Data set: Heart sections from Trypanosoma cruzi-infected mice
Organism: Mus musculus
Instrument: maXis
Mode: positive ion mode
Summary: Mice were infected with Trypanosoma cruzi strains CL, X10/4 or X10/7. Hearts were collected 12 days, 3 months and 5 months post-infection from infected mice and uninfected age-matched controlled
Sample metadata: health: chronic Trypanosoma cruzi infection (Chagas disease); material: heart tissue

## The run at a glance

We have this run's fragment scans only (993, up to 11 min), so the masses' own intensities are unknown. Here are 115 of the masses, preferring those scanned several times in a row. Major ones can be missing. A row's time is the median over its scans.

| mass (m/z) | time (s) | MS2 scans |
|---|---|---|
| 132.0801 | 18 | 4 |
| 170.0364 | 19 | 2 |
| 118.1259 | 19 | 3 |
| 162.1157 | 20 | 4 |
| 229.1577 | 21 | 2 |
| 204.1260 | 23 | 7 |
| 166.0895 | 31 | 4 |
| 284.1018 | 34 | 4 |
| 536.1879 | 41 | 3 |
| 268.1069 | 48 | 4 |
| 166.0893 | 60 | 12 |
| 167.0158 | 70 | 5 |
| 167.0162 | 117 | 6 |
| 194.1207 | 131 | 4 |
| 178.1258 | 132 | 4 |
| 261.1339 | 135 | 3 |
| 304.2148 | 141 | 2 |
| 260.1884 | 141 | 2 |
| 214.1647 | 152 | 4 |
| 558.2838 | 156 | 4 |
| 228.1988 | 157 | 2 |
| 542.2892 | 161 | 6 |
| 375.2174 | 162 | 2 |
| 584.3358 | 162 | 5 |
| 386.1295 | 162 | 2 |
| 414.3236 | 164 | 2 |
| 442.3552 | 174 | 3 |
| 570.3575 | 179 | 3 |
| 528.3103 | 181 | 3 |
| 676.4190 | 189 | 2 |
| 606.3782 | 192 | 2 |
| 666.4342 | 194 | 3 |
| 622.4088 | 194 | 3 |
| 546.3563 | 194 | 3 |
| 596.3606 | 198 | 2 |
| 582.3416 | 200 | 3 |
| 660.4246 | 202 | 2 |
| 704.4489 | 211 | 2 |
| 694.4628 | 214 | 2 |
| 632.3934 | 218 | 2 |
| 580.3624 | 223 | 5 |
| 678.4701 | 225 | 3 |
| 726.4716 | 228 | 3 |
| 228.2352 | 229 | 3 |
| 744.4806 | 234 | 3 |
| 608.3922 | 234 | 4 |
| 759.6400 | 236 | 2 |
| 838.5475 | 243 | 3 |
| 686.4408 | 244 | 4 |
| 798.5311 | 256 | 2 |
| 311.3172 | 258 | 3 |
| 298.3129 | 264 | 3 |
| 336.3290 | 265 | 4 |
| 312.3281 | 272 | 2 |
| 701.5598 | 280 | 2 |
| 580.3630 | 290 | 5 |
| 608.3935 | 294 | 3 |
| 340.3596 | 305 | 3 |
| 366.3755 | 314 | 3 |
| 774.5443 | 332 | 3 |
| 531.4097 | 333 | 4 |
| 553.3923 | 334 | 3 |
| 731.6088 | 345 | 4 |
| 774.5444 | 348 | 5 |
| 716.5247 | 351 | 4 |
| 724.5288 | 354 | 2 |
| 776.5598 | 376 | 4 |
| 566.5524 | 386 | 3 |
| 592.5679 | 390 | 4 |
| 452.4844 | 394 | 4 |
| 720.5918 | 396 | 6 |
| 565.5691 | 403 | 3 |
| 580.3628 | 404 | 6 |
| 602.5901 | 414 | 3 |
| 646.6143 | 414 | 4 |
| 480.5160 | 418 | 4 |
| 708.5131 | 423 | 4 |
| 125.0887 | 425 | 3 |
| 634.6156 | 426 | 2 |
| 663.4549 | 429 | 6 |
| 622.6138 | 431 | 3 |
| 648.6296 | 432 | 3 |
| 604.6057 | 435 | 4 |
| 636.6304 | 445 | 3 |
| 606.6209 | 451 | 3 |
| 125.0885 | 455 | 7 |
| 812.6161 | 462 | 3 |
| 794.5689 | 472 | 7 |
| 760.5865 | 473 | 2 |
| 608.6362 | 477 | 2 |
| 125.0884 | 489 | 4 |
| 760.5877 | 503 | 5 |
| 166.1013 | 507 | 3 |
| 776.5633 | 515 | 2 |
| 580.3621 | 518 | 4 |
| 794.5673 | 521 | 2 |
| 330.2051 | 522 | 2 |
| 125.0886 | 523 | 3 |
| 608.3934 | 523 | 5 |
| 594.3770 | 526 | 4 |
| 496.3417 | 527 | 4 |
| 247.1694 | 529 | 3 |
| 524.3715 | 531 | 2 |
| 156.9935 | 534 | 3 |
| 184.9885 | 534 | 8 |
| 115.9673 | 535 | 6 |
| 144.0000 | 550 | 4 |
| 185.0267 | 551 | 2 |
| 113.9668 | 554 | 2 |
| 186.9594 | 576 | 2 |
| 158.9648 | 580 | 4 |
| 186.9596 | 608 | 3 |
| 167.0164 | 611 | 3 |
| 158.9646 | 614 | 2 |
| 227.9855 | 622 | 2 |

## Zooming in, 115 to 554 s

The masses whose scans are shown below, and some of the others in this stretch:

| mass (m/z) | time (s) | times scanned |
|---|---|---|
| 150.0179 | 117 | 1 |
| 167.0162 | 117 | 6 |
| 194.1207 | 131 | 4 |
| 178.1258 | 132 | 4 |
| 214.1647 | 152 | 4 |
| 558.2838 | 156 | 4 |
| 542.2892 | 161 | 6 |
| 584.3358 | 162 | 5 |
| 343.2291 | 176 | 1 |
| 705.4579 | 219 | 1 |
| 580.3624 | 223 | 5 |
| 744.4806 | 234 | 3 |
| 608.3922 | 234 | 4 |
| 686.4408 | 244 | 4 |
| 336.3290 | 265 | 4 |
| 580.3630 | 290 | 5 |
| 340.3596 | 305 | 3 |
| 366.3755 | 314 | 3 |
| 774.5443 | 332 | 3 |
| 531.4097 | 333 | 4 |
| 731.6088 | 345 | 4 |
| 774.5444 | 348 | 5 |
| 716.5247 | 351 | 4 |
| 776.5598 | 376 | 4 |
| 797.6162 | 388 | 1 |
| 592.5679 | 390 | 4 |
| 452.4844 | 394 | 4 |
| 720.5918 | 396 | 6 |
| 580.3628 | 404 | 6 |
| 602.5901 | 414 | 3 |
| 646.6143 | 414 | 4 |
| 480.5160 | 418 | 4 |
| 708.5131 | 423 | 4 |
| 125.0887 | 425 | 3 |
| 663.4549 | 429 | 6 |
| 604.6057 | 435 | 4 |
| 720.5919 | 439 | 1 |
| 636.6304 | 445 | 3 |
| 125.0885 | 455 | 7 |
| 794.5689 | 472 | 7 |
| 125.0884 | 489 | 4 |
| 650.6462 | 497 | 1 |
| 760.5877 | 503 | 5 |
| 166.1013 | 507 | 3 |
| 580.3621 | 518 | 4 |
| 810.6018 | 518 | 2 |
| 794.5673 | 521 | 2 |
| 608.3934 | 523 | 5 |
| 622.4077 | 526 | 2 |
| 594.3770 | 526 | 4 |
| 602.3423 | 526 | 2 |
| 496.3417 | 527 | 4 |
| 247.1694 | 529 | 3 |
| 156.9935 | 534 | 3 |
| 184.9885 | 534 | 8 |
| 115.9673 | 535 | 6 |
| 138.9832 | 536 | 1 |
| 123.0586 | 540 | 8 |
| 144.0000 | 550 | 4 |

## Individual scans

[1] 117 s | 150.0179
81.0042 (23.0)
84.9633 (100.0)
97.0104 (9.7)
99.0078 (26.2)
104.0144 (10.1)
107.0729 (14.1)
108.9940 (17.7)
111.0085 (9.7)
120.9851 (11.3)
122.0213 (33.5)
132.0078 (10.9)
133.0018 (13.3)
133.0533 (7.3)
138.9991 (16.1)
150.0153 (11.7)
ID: Mass differences fit H2O to 132.0078. Formula: undetermined. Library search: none.

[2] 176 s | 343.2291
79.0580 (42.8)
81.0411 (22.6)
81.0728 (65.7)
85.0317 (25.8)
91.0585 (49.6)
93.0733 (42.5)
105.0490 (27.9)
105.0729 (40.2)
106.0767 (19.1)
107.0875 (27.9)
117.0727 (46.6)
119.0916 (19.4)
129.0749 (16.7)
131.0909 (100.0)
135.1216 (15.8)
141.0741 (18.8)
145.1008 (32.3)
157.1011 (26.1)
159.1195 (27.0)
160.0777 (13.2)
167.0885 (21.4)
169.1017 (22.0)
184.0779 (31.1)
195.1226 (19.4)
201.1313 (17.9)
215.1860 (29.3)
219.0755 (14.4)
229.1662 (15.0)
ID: Best ion formula, uncertain: C22H31O3+. Much of the strong signal is not assigned to this ion.

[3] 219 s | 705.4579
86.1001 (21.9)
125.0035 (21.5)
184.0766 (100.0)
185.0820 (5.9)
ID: Best ion formula, uncertain: C36H67NO10P+. The selected precursor is its M+1 isotope peak. (p = 0.55)

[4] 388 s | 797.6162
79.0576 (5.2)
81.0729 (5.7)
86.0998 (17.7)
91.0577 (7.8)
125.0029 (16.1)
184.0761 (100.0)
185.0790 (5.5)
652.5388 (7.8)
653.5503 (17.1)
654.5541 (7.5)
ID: Best ion formula, uncertain: C45H86N2O7P+. This ion alone may not settle the call. (p = 0.89)

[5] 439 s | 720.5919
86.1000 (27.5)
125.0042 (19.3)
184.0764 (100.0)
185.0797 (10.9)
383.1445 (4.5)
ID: Ion C40H83NO7P+, likely [M+H]+ of C40H82NO7P; structure open. (p = 0.86) Likely class: Glycerophospholipids. A better scan would help confirm this.

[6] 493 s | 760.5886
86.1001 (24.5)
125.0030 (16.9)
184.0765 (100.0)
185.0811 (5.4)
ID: The ion is C42H83NO8P+. (p = 0.99) Likely class: Glycerophospholipids.

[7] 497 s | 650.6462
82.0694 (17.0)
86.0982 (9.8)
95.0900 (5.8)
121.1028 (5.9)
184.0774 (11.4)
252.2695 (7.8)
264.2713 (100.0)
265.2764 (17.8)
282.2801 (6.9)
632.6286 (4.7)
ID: The ion is C42H84NO3+. A better scan would help confirm this. Much of the strong signal is not assigned to this ion.

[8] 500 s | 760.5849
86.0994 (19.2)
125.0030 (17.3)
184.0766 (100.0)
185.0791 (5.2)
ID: The ion is C42H83NO8P+. (p = 0.99) Likely class: Glycerophospholipids.

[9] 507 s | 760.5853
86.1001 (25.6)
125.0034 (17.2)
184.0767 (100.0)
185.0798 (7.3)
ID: The ion is C42H83NO8P+. (p = 0.99) Likely class: Glycerophospholipids.

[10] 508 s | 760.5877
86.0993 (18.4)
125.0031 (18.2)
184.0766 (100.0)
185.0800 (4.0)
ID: The ion is C42H83NO8P+. (p = 0.99) Likely class: Glycerophospholipids.

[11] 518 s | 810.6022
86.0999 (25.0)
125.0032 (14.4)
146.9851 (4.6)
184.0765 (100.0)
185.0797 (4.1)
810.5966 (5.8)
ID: Ion C46H85NO8P+, likely [M+H]+ of C46H84NO8P; structure open. (p = 0.94). Likely class: Glycerophospholipids.
Peak formulas, by exact mass:
146.9851 = C4H4O4P+
810.5966 = C46H85NO8P+ precursor

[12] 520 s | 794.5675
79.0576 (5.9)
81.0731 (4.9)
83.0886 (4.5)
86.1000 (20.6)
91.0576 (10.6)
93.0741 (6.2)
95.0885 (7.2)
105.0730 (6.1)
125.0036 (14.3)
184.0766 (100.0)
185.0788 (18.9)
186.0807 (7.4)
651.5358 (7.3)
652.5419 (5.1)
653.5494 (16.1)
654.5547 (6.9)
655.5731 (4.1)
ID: The ion is C45H81NO8P+. (p = 0.99). Likely class: Glycerophospholipids.
Peak formulas, by exact mass:
652.5419 = C39H75NO4P+
653.5494 = C43H73O4+

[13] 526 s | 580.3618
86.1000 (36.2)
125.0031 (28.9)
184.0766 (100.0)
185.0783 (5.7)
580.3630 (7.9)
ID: Ion C28H55NO9P+, likely [M+H]+ of C28H54NO9P; structure open. (p = 0.94) Likely class: Glycerophospholipids.

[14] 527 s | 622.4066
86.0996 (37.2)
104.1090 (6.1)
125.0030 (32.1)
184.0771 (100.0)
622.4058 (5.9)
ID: The ion is C31H61NO9P+. A better scan would help confirm this.

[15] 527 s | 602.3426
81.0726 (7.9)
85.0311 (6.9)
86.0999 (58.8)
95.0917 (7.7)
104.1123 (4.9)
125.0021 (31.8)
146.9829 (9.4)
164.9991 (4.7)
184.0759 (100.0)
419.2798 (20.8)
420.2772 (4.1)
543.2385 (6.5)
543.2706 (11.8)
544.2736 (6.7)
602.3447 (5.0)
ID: The ion is C28H54NNaO9P+. (p = 0.97). Likely class: Glycerophospholipids. This ion alone may not settle the call.
Peak formulas, by exact mass:
419.2798 = C25H39O5+
543.2706 = C25H45NaO9P+ loss of C3H9N
602.3447 = C28H54NNaO9P+ precursor

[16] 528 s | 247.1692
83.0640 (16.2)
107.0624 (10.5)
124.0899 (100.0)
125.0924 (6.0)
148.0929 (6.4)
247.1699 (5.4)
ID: Best ion formula, uncertain: C16H23O2+. A better scan would help confirm this. Much of the strong signal is not assigned to this ion.

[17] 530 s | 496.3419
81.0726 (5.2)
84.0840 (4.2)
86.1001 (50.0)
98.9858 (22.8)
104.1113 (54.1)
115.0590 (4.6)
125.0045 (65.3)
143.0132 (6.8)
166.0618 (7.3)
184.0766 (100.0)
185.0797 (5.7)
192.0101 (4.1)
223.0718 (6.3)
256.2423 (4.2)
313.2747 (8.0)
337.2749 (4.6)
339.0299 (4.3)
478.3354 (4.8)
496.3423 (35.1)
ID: The ion is C24H51NO7P+. A better scan would help confirm this. Much of the strong signal is not assigned to this ion.

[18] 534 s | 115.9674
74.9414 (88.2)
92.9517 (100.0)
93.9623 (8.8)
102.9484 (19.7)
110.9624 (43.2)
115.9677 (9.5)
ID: Reads as inorganic or metal-containing ion. (p = 0.80)

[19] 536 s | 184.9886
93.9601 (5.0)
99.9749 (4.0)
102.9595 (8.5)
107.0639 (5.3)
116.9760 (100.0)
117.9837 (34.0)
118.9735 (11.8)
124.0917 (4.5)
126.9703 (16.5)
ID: Reads as inorganic or metal-containing ion. (p = 0.80)

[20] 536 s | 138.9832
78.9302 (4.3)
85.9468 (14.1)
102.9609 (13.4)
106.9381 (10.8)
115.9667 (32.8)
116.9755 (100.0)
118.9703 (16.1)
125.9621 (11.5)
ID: Reads as inorganic or metal-containing ion. (p = 0.80)

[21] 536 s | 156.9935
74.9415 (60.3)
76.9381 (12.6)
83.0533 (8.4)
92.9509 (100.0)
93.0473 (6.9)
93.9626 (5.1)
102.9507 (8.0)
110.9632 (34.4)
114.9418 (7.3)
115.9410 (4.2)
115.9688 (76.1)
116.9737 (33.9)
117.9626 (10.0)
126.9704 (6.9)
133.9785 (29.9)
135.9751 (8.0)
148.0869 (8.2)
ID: Reads as inorganic or metal-containing ion. (p = 0.80)

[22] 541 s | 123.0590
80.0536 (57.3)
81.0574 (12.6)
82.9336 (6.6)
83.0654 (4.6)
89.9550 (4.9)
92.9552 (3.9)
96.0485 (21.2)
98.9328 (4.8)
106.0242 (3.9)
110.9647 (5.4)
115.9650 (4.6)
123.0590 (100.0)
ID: Mass differences fit HCN to 96.0485, HNCO to 80.0536. Formula: undetermined. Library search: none.

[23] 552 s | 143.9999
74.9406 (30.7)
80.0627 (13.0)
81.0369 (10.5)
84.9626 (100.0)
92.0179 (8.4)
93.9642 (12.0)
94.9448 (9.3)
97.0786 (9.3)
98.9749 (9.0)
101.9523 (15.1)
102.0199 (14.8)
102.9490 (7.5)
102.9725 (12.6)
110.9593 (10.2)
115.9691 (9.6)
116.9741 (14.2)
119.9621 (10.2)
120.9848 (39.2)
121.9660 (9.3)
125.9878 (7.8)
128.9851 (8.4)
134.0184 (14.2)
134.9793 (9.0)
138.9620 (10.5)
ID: Reads as inorganic or metal-containing ion. A better scan would help confirm this. (p = 0.75)

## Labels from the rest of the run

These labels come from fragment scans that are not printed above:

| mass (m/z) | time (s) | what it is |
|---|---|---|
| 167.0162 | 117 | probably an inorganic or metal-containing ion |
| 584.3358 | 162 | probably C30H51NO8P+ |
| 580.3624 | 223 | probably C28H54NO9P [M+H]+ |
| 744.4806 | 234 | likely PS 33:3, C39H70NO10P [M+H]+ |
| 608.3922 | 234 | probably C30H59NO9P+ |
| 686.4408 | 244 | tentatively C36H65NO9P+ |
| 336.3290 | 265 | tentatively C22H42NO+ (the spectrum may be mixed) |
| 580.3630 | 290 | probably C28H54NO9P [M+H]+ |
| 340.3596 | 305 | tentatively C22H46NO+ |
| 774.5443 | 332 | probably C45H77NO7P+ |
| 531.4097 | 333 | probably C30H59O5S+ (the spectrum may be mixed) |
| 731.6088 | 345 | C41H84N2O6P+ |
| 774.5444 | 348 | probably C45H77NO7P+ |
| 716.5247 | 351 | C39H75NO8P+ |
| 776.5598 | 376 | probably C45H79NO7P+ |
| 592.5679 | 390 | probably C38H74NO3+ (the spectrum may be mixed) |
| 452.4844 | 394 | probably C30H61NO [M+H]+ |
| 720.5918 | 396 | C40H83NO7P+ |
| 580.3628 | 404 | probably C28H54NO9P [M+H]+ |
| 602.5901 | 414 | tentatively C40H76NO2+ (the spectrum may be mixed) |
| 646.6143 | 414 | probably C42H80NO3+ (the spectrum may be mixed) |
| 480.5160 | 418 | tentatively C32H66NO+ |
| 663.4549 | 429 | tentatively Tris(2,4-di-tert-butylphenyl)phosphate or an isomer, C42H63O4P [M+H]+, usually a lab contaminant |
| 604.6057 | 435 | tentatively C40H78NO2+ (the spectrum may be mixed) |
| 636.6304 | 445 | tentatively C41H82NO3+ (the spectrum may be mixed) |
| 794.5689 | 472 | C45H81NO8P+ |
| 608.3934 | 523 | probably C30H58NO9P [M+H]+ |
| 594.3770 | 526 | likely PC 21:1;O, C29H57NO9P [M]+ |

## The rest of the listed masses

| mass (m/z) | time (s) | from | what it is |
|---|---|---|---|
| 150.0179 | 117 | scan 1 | no label |
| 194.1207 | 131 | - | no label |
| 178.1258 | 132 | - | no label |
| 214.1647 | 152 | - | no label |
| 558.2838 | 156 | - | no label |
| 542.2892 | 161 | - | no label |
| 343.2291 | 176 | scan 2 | tentatively C22H31O3+ (the spectrum may be mixed) |
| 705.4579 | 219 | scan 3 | perhaps an isotope peak of C36H67NO10P+ |
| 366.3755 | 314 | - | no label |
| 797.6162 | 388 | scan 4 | tentatively C45H86N2O7P+ |
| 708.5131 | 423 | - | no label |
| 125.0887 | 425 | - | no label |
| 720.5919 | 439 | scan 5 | probably C40H82NO7P [M+H]+ |
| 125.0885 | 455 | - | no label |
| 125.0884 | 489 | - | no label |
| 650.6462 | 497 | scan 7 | probably C42H84NO3+ (the spectrum may be mixed) |
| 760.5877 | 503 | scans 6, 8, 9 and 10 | C42H83NO8P+ |
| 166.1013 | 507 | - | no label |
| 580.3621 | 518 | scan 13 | probably C28H54NO9P [M+H]+ |
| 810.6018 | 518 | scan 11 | probably C46H84NO8P [M+H]+ |
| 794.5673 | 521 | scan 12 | C45H81NO8P+ |
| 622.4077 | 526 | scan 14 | probably C31H61NO9P+ |
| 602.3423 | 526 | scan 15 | probably C28H54NNaO9P+ |
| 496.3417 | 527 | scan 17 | probably C24H51NO7P+ (the spectrum may be mixed) |
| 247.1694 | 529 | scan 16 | tentatively C16H23O2+ (the spectrum may be mixed) |
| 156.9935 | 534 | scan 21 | probably an inorganic or metal-containing ion |
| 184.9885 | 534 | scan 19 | probably an inorganic or metal-containing ion |
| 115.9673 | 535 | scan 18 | probably an inorganic or metal-containing ion |
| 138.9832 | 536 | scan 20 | probably an inorganic or metal-containing ion |
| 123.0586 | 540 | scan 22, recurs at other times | no label (perhaps background, or a peak's tail) |
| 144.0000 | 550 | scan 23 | probably an inorganic or metal-containing ion |